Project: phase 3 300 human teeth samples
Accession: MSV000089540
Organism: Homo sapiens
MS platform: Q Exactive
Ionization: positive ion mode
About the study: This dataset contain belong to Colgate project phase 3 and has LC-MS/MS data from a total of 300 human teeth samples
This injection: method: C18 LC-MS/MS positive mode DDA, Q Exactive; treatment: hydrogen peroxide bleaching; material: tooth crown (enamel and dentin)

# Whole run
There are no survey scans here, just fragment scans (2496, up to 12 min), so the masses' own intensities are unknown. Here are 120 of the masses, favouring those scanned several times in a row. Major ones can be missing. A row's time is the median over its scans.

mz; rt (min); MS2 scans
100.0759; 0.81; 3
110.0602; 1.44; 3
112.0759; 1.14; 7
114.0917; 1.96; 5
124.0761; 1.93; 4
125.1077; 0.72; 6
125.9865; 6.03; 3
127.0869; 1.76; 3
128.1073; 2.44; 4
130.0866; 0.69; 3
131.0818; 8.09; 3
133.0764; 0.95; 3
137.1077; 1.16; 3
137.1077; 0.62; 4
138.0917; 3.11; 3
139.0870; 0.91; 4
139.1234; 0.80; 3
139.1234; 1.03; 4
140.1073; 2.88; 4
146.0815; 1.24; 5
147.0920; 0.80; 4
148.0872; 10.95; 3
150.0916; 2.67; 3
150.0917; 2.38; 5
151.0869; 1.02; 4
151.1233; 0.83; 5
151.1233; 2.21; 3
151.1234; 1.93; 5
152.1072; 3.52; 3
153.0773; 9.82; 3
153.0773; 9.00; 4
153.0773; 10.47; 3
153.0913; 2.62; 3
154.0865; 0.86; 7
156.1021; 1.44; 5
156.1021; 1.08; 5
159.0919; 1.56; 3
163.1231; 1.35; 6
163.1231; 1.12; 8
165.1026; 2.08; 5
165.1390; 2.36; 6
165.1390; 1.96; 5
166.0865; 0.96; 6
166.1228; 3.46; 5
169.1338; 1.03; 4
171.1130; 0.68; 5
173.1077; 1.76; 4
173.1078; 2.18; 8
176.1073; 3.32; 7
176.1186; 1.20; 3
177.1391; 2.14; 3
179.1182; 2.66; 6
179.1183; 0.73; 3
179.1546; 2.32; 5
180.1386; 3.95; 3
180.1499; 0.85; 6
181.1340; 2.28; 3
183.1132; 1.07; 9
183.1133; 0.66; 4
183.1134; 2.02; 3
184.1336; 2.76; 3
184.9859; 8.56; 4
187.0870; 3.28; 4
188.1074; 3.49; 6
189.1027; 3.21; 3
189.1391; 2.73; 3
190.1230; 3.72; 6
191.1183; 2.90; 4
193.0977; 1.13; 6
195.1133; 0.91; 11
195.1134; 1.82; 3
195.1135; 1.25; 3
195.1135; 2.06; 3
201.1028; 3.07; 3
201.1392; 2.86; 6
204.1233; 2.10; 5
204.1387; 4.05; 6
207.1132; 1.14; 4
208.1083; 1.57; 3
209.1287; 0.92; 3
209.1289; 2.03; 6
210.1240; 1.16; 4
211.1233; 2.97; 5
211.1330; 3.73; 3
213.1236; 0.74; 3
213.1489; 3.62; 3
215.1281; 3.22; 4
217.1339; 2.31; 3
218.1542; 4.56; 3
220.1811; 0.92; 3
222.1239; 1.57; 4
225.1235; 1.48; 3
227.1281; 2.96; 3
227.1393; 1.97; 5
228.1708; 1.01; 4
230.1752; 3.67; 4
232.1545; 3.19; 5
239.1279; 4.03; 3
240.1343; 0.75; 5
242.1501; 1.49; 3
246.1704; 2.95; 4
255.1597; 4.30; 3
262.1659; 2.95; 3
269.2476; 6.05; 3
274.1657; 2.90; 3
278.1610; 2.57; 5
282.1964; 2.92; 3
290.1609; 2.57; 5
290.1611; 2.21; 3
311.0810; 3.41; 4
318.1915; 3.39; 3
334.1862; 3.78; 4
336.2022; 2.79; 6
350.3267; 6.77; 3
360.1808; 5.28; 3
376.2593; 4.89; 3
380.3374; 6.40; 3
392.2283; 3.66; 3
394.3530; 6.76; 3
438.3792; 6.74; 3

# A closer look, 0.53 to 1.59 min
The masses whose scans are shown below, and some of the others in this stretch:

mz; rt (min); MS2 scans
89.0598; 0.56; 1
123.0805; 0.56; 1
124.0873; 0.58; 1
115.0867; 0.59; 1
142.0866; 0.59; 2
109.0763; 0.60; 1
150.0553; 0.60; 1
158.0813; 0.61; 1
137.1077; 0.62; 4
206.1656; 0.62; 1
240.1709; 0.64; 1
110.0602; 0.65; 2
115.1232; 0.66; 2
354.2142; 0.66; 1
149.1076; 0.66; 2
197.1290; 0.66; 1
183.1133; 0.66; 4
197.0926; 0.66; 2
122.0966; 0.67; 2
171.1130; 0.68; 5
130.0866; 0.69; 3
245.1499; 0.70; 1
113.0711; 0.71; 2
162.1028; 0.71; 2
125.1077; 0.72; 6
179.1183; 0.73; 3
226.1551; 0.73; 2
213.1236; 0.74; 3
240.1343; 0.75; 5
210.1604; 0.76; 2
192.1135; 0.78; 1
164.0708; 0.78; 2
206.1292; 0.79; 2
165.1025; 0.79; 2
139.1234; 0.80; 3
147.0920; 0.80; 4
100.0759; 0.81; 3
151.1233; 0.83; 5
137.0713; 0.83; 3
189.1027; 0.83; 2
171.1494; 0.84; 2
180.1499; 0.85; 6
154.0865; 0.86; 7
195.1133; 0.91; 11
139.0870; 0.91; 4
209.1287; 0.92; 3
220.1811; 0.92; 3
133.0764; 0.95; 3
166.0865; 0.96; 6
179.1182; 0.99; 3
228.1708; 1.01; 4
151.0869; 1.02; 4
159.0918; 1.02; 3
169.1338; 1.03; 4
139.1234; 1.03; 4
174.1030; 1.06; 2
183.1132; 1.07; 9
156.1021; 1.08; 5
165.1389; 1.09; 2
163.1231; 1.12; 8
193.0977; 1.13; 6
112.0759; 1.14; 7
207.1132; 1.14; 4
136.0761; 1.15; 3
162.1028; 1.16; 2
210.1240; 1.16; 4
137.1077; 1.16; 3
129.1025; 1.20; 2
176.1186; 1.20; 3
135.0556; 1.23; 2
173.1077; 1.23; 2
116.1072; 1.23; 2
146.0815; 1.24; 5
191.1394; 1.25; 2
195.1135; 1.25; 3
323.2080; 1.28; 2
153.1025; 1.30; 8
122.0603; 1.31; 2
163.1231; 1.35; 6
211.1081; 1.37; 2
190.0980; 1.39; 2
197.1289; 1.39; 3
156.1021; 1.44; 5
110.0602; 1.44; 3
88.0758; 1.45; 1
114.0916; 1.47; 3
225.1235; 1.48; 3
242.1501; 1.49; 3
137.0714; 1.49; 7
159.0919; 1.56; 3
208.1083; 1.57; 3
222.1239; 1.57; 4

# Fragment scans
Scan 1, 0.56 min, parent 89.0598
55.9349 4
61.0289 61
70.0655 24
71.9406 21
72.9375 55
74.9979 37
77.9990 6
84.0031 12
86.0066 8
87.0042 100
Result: Losses from the precursor: C2H4 to 61.0289. By mass alone: 61.0289 C2H5O2+. No confident formula. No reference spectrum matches.

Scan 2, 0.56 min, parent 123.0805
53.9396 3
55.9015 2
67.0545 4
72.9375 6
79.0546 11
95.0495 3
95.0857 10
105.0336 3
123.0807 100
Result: Likely formula C8H10O ([M+H]+, ion C8H11O+). Confidence 0.97.
Peak formulas, by exact mass: m/z 123.0807 precursor; m/z 95.0857 C7H11+; m/z 95.0495 C6H7O+; m/z 79.0546 C6H7+; m/z 67.0545 C5H7+

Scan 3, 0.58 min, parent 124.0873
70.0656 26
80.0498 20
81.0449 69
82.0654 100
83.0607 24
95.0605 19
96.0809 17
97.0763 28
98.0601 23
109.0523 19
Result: Likely formula C6H9N3 ([M+H]+, ion C6H10N3+). Confidence 0.77.
Peak formulas, by exact mass: m/z 97.0763 C5H9N2+; m/z 95.0605 C5H7N2+; m/z 83.0607 C4H7N2+; m/z 82.0654 C5H8N+; m/z 81.0449 C4H5N2+; m/z 80.0498 C5H6N+; m/z 70.0656 C4H8N+

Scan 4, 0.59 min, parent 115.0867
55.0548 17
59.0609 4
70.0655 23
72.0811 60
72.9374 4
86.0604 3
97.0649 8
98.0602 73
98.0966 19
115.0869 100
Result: Composition C5H11N2O+; not identified further. Confidence 1.00.
Peak formulas, by exact mass: m/z 115.0869 precursor; m/z 98.0602 C5H8NO+; m/z 86.0604 C4H8NO+; m/z 72.0811 C4H10N+; m/z 70.0655 C4H8N+; m/z 59.0609 C2H7N2+; m/z 55.0548 C4H7+

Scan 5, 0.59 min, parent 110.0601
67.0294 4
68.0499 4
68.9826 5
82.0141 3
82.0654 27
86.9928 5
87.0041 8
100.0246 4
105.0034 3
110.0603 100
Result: Likely formula C6H7NO ([M+H]+, ion C6H8NO+). Confidence 0.77.
Peak formulas, by exact mass: m/z 110.0603 precursor; m/z 82.0654 C5H8N+; m/z 68.0499 C4H6N+

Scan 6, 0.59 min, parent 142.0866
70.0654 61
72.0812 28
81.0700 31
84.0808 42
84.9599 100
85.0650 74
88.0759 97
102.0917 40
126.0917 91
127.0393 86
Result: Composition C7H12NO2+; not identified further. Confidence 0.91.
Peak formulas, by exact mass: m/z 88.0759 C4H10NO+; m/z 85.0650 C5H9O+; m/z 84.0808 C5H10N+; m/z 81.0700 C6H9+; m/z 72.0812 C4H10N+; m/z 70.0654 C4H8N+

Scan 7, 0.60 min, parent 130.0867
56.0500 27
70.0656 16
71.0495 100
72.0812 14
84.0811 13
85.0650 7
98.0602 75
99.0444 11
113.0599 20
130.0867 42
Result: Composition C6H12NO2+; not identified further. Confidence 1.00.
Peak formulas, by exact mass: m/z 130.0867 precursor; m/z 113.0599 C6H9O2+; m/z 99.0444 C5H7O2+; m/z 98.0602 C5H8NO+; m/z 85.0650 C5H9O+; m/z 84.0811 C5H10N+; m/z 72.0812 C4H10N+; m/z 71.0495 C4H7O+; m/z 70.0656 C4H8N+; m/z 56.0500 C3H6N+

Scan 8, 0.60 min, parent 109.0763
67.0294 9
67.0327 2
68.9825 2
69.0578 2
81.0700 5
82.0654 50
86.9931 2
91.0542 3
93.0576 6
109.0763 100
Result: Likely formula C6H8N2 ([M+H]+, ion C6H9N2+). Confidence 0.99.
Peak formulas, by exact mass: m/z 109.0763 precursor; m/z 93.0576 C6H7N+•; m/z 82.0654 C5H8N+; m/z 67.0294 C3H3N2+
Possible structures for C6H8N2 [M+H]+ (probability): Adiponitrile, N#CCCCCC#N (0.12); other (0.88)

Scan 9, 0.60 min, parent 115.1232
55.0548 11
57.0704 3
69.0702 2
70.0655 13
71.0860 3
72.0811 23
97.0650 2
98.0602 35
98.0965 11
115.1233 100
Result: Composition C6H15N2+; not identified further. Confidence 1.00.
Peak formulas, by exact mass: m/z 115.1233 precursor; m/z 98.0965 C6H12N+; m/z 72.0811 C4H10N+; m/z 71.0860 C5H11+; m/z 70.0655 C4H8N+; m/z 69.0702 C5H9+; m/z 57.0704 C4H9+; m/z 55.0548 C4H7+

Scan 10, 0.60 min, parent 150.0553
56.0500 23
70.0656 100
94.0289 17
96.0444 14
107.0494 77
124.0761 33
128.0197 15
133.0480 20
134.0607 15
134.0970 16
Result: Tentative composition C8H8NO2+.

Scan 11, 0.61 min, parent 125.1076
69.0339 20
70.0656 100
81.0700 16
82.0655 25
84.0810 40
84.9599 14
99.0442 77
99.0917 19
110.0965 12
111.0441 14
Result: Composition C7H13N2+; not identified further. Confidence 0.92.
Peak formulas, by exact mass: m/z 99.0917 C5H11N2+; m/z 84.0810 C5H10N+; m/z 82.0655 C5H8N+; m/z 81.0700 C6H9+; m/z 70.0656 C4H8N+

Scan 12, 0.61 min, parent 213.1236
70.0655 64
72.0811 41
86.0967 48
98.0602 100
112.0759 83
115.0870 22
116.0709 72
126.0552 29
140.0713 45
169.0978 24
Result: Likely formula C10H16N2O3 ([M+H]+, ion C10H17N2O3+). Confidence 0.72.
Peak formulas, by exact mass: m/z 169.0978 C8H13N2O2+; m/z 140.0713 C7H10NO2+; m/z 126.0552 C6H8NO2+; m/z 116.0709 C5H10NO2+; m/z 115.0870 C5H11N2O+; m/z 112.0759 C6H10NO+; m/z 98.0602 C5H8NO+; m/z 86.0967 C5H12N+; m/z 72.0811 C4H10N+; m/z 70.0655 C4H8N+

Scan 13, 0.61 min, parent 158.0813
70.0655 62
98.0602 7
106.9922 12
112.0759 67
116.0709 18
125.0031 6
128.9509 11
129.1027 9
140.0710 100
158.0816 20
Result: Likely formula C7H11NO3 ([M+H]+, ion C7H12NO3+). Confidence 0.97.
Peak formulas, by exact mass: m/z 158.0816 precursor; m/z 140.0710 C7H10NO2+; m/z 116.0709 C5H10NO2+; m/z 112.0759 C6H10NO+; m/z 98.0602 C5H8NO+; m/z 70.0655 C4H8N+
Possible structures for C7H11NO3 [M+H]+ (probability): N-acetylproline, CC(=O)N1CCCC1C(=O)O (0.45); other (0.55)

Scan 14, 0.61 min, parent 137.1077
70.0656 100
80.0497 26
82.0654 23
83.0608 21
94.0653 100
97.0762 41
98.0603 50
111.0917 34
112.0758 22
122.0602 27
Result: Tentative composition C8H13N2+. Confidence 0.78.
Peak formulas, by exact mass: m/z 111.0917 C6H11N2+; m/z 97.0762 C5H9N2+; m/z 94.0653 C6H8N+; m/z 83.0608 C4H7N2+; m/z 82.0654 C5H8N+; m/z 80.0497 C5H6N+; m/z 70.0656 C4H8N+

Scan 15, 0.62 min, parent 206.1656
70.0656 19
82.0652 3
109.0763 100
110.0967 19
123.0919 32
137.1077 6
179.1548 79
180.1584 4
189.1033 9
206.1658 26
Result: Composition C12H20N3+; not identified further. Confidence 0.95.
Peak formulas, by exact mass: m/z 206.1658 precursor; m/z 179.1548 C11H19N2+; m/z 137.1077 C8H13N2+; m/z 123.0919 C7H11N2+; m/z 110.0967 C7H12N+; m/z 109.0763 C6H9N2+; m/z 70.0656 C4H8N+

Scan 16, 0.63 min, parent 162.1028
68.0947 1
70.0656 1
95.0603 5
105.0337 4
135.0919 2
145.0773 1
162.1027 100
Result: Composition C9H12N3+; not identified further. Confidence 0.95.
Peak formulas, by exact mass: m/z 162.1027 precursor; m/z 145.0773 C9H9N2+; m/z 135.0919 C8H11N2+; m/z 95.0603 C5H7N2+; m/z 70.0656 C4H8N+
Possible structures for C9H11N3 [M+H]+ (probability): 1-pyridin-3-ylpyrrolidin-2-imine, N=C1CCCN1c1cccnc1 (0.06); N-(3,4-dihydro-2H-pyrrol-5-yl)pyridin-3-amine, c1cncc(NC2=NCCC2)c1 (0.04); c1ccc(NC2=NCCC2)nc1 (in silico) (0.03); other (0.87)

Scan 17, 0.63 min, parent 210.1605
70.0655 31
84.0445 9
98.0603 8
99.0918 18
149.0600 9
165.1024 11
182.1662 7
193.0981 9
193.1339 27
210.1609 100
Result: Composition C11H20N3O+; not identified further. Confidence 0.91.
Peak formulas, by exact mass: m/z 210.1609 precursor; m/z 193.1339 C11H17N2O+; m/z 182.1662 C10H20N3+; m/z 165.1024 C9H13N2O+; m/z 99.0918 C5H11N2+; m/z 98.0603 C5H8NO+; m/z 84.0445 C4H6NO+; m/z 70.0655 C4H8N+

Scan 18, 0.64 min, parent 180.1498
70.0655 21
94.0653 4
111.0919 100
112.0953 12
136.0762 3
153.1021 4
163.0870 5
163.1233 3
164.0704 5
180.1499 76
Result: Composition C10H18N3+; not identified further. Confidence 0.99.
Peak formulas, by exact mass: m/z 180.1499 precursor; m/z 111.0919 C6H11N2+; m/z 94.0653 C6H8N+; m/z 70.0655 C4H8N+

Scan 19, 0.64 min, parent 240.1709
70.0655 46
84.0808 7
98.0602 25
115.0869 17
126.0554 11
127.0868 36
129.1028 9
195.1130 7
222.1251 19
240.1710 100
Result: Tentative composition C12H22N3O2+. Confidence 0.69.
Peak formulas, by exact mass: m/z 240.1710 precursor; m/z 195.1130 C10H15N2O2+; m/z 129.1028 C6H13N2O+; m/z 127.0868 C6H11N2O+; m/z 126.0554 C6H8NO2+; m/z 115.0869 C5H11N2O+; m/z 98.0602 C5H8NO+; m/z 84.0808 C5H10N+; m/z 70.0655 C4H8N+

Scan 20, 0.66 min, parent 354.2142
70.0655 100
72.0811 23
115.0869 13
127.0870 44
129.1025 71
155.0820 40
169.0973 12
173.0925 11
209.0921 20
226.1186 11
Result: Likely formula C16H27N5O4 ([M+H]+, ion C16H28N5O4+). Confidence 0.94.
Peak formulas, by exact mass: m/z 226.1186 C10H16N3O3+; m/z 209.0921 C10H13N2O3+; m/z 173.0925 C7H13N2O3+; m/z 169.0973 C8H13N2O2+; m/z 155.0820 C7H11N2O2+; m/z 129.1025 C6H13N2O+; m/z 127.0870 C6H11N2O+; m/z 115.0869 C5H11N2O+; m/z 72.0811 C4H10N+; m/z 70.0655 C4H8N+
Possible structures for C16H27N5O4 [M+H]+ (probability): CC(NC(=O)C1CCCN1C(=O)CN)C(=O)NCC(=O)N1CCCC1 (in silico) (0.09); CNC(=O)C1CCCN1C(=O)C(C)NC(=O)C1CCCN1C(=O)CN (in silico) (0.03); other (0.88)

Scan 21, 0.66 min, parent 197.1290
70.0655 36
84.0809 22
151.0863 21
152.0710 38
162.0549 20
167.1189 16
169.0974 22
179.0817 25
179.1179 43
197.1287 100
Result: Composition C10H17N2O2+; not identified further. Confidence 0.97.
Peak formulas, by exact mass: m/z 197.1287 precursor; m/z 179.1179 C10H15N2O+; m/z 169.0974 C8H13N2O2+; m/z 167.1189 C9H15N2O+; m/z 152.0710 C8H10NO2+; m/z 151.0863 C8H11N2O+; m/z 84.0809 C5H10N+; m/z 70.0655 C4H8N+

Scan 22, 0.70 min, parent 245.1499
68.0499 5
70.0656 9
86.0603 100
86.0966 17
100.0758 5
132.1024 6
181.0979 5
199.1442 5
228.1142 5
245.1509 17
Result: Likely formula C11H20N2O4 ([M+H]+, ion C11H21N2O4+). Confidence 0.96. Likely class: Carboxylic acids and derivatives.
Peak formulas, by exact mass: m/z 245.1509 precursor; m/z 199.1442 C10H19N2O2+; m/z 181.0979 C9H13N2O2+; m/z 132.1024 C6H14NO2+; m/z 100.0758 C5H10NO+; m/z 86.0966 C5H12N+; m/z 86.0603 C4H8NO+; m/z 70.0656 C4H8N+; m/z 68.0499 C4H6N+

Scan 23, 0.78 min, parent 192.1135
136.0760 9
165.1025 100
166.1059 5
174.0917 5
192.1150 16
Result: Composition C10H14N3O+; not identified further. Confidence 0.98.
Peak formulas, by exact mass: m/z 192.1150 precursor; m/z 165.1025 C9H13N2O+; m/z 136.0760 C8H10NO+

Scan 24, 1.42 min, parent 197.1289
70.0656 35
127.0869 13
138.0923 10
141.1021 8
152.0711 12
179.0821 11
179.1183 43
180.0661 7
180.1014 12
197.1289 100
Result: Composition C10H17N2O2+; not identified further. Confidence 0.98.
Peak formulas, by exact mass: m/z 197.1289 precursor; m/z 180.1014 C10H14NO2+; m/z 179.1183 C10H15N2O+; m/z 152.0711 C8H10NO2+; m/z 141.1021 C7H13N2O+; m/z 138.0923 C8H12NO+; m/z 127.0869 C6H11N2O+; m/z 70.0656 C4H8N+

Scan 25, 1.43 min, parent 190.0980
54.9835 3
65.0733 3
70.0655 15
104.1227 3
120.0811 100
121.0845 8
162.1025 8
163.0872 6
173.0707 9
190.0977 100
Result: Composition C10H12N3O+; not identified further. Confidence 0.90.
Peak formulas, by exact mass: m/z 190.0977 precursor; m/z 173.0707 C10H9N2O+; m/z 163.0872 C9H11N2O+; m/z 162.1025 C9H12N3+; m/z 120.0811 C8H10N+; m/z 70.0655 C4H8N+

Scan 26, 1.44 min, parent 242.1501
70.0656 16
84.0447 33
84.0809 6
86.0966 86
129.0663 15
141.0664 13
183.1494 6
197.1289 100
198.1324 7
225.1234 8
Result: Likely formula C11H19N3O3 ([M+H]+, ion C11H20N3O3+). Confidence 0.73. Likely class: Carboxylic acids and derivatives.
Peak formulas, by exact mass: m/z 225.1234 C11H17N2O3+; m/z 197.1289 C10H17N2O2+; m/z 183.1494 C10H19N2O+; m/z 141.0664 C6H9N2O2+; m/z 129.0663 C5H9N2O2+; m/z 86.0966 C5H12N+; m/z 84.0809 C5H10N+; m/z 84.0447 C4H6NO+; m/z 70.0656 C4H8N+
Possible structures for C11H19N3O3 [M+H]+ (probability): CC(C)CC1NC(=O)C(CCC(N)=O)NC1=O (0.50); CC(C)CC(NC(=O)C1CCC(=O)N1)C(N)=O (0.14); other (0.36)

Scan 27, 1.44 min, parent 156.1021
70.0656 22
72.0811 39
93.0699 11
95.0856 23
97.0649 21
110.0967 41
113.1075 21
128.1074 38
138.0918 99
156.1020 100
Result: Likely formula C8H13NO2 ([M+H]+, ion C8H14NO2+). Confidence 0.87.
Peak formulas, by exact mass: m/z 156.1020 precursor; m/z 138.0918 C8H12NO+; m/z 128.1074 C7H14NO+; m/z 110.0967 C7H12N+; m/z 97.0649 C6H9O+; m/z 95.0856 C7H11+; m/z 93.0699 C7H9+; m/z 72.0811 C4H10N+; m/z 70.0656 C4H8N+

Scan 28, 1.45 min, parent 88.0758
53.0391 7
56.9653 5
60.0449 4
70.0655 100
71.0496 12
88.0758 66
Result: Composition C4H10NO+; not identified further. Confidence 1.00.
Peak formulas, by exact mass: m/z 88.0758 precursor; m/z 71.0496 C4H7O+; m/z 70.0655 C4H8N+; m/z 53.0391 C4H5+

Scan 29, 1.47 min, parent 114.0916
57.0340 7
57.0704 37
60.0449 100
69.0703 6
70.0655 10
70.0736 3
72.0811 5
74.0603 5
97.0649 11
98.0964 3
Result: Composition C6H12NO+; not identified further. Confidence 1.00.
Peak formulas, by exact mass: m/z 97.0649 C6H9O+; m/z 74.0603 C3H8NO+; m/z 72.0811 C4H10N+; m/z 70.0655 C4H8N+; m/z 69.0703 C5H9+; m/z 60.0449 C2H6NO+; m/z 57.0704 C4H9+; m/z 57.0340 C3H5O+

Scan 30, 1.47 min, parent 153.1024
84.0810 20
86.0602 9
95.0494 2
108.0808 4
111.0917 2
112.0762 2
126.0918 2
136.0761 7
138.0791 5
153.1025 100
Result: Likely formula C8H12N2O ([M+H]+, ion C8H13N2O+). Confidence 0.88.
Peak formulas, by exact mass: m/z 153.1025 precursor; m/z 138.0791 C7H10N2O+•; m/z 136.0761 C8H10NO+; m/z 126.0918 C7H12NO+; m/z 112.0762 C6H10NO+; m/z 111.0917 C6H11N2+; m/z 108.0808 C7H10N+; m/z 95.0494 C6H7O+; m/z 86.0602 C4H8NO+; m/z 84.0810 C5H10N+

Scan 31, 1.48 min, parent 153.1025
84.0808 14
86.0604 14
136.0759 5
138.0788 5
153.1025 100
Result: Composition C8H13N2O+; not identified further. Confidence 0.99.
Peak formulas, by exact mass: m/z 153.1025 precursor; m/z 138.0788 C7H10N2O+•; m/z 136.0759 C8H10NO+; m/z 86.0604 C4H8NO+; m/z 84.0808 C5H10N+

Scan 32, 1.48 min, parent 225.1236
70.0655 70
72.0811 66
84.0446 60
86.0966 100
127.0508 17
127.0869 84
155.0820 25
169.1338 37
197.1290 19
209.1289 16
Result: Comes out with scan 26, and the two masses fit one molecule, C11H19N3O3, as [M+H]+ there and [M+H-NH3]+ here. That would make the ion C11H17N2O3+.
Peak formulas, by exact mass: m/z 197.1290 C10H17N2O2+; m/z 169.1338 C9H17N2O+; m/z 155.0820 C7H11N2O2+; m/z 127.0869 C6H11N2O+; m/z 127.0508 C5H7N2O2+; m/z 86.0966 C5H12N+; m/z 84.0446 C4H6NO+; m/z 72.0811 C4H10N+; m/z 70.0655 C4H8N+

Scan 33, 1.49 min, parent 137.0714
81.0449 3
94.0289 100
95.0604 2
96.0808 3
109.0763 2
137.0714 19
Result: Composition C7H9N2O+; not identified further. Confidence 0.98.
Peak formulas, by exact mass: m/z 137.0714 precursor; m/z 94.0289 C5H4NO+

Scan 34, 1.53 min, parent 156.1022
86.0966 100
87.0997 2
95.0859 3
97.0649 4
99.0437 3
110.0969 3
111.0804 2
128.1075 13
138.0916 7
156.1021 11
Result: Composition C8H14NO2+; not identified further. Confidence 1.00.
Peak formulas, by exact mass: m/z 156.1021 precursor; m/z 138.0916 C8H12NO+; m/z 128.1075 C7H14NO+; m/z 86.0966 C5H12N+

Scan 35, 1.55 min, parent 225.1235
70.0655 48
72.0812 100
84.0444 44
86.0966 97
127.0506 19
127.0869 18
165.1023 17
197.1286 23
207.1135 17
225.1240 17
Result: Elutes with scan 26, and the two masses fit one molecule, C11H19N3O3, as [M+H]+ there and [M+H-NH3]+ here. The ion is then C11H17N2O3+.
Peak formulas, by exact mass: m/z 225.1240 precursor; m/z 207.1135 C11H15N2O2+; m/z 197.1286 C10H17N2O2+; m/z 165.1023 C9H13N2O+; m/z 127.0869 C6H11N2O+; m/z 127.0506 C5H7N2O2+; m/z 86.0966 C5H12N+; m/z 84.0444 C4H6NO+; m/z 72.0812 C4H10N+; m/z 70.0655 C4H8N+

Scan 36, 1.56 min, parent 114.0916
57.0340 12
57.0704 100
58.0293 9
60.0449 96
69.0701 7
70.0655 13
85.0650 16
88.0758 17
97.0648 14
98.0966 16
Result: Composition C6H12NO+; not identified further. Confidence 1.00.
Peak formulas, by exact mass: m/z 97.0648 C6H9O+; m/z 88.0758 C4H10NO+; m/z 85.0650 C5H9O+; m/z 70.0655 C4H8N+; m/z 69.0701 C5H9+; m/z 60.0449 C2H6NO+; m/z 58.0293 C2H4NO+; m/z 57.0704 C4H9+; m/z 57.0340 C3H5O+

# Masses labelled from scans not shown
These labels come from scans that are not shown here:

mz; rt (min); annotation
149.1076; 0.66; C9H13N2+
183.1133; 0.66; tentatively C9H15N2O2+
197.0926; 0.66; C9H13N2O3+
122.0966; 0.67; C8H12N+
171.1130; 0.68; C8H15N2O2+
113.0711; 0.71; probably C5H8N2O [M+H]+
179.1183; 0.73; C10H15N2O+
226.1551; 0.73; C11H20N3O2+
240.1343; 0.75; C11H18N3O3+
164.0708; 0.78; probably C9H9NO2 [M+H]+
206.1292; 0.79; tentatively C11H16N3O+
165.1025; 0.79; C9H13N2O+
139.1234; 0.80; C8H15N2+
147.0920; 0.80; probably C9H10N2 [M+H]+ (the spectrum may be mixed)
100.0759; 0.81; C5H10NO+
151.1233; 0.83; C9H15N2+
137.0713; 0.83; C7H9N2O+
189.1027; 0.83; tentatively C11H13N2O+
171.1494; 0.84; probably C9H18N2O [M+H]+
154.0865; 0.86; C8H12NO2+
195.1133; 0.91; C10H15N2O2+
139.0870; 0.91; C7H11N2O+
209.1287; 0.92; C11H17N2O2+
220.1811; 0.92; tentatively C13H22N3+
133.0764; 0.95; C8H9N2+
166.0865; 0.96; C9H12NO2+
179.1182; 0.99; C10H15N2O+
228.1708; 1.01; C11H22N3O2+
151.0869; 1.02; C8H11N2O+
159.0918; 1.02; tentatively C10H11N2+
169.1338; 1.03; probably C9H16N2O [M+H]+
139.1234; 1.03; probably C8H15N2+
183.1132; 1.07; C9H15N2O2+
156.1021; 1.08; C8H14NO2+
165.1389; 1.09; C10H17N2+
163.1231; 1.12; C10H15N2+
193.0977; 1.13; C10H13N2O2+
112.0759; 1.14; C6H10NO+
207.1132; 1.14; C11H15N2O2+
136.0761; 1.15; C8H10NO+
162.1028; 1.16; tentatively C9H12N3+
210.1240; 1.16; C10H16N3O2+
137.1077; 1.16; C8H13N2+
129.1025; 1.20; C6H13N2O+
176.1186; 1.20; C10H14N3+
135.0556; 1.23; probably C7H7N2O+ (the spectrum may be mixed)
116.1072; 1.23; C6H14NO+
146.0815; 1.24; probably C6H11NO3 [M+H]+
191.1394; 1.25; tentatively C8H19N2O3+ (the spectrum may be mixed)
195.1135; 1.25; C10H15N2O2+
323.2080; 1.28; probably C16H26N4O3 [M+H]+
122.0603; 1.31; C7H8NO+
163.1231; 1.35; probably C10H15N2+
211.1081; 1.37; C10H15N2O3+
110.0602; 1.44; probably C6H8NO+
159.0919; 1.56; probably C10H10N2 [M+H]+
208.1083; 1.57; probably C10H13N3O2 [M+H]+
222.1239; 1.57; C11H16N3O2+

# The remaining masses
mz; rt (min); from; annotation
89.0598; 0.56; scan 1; not assigned
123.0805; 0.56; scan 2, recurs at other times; probably C8H10O [M+H]+ (perhaps background, or a peak's tail)
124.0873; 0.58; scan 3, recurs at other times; probably C6H9N3 [M+H]+ (perhaps background, or a peak's tail)
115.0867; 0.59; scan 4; C5H11N2O+
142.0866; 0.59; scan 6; C7H12NO2+
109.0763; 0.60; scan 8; probably C6H8N2 [M+H]+
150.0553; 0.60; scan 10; tentatively C8H8NO2+
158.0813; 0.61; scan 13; probably C7H11NO3 [M+H]+
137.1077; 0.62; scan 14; tentatively C8H13N2+
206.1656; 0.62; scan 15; C12H20N3+
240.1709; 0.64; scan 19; tentatively C12H22N3O2+
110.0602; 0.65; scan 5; probably C6H7NO [M+H]+
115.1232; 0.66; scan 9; C6H15N2+
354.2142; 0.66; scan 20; probably C16H27N5O4 [M+H]+
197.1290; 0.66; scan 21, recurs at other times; C10H17N2O2+ (perhaps background, or a peak's tail)
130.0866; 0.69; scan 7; C6H12NO2+
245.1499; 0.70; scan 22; probably C11H20N2O4 [M+H]+
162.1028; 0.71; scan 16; C9H12N3+
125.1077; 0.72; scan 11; C7H13N2+
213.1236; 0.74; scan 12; probably C10H16N2O3 [M+H]+
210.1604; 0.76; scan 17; C11H20N3O+
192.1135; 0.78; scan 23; C10H14N3O+
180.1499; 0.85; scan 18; C10H18N3+
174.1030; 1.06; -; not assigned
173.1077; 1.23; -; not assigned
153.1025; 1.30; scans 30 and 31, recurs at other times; probably C8H12N2O [M+H]+ (perhaps background, or a peak's tail)
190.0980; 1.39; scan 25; C10H12N3O+
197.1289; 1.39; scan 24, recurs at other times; C10H17N2O2+ (perhaps background, or a peak's tail)
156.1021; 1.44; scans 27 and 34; probably C8H13NO2 [M+H]+
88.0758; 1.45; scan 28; C4H10NO+
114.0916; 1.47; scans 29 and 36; C6H12NO+
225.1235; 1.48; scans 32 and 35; probably C11H16N2O3 [M+H]+
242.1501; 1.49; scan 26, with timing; probably [M+NH4]+ of the molecule that gives 225.1235 (C11H16N2O3)
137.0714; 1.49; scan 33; C7H9N2O+

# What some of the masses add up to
- At 1.48 min, 2 masses probably come from one molecule, C11H16N2O3: 225.1235 [M+H]+ and 242.1501 [M+NH4]+.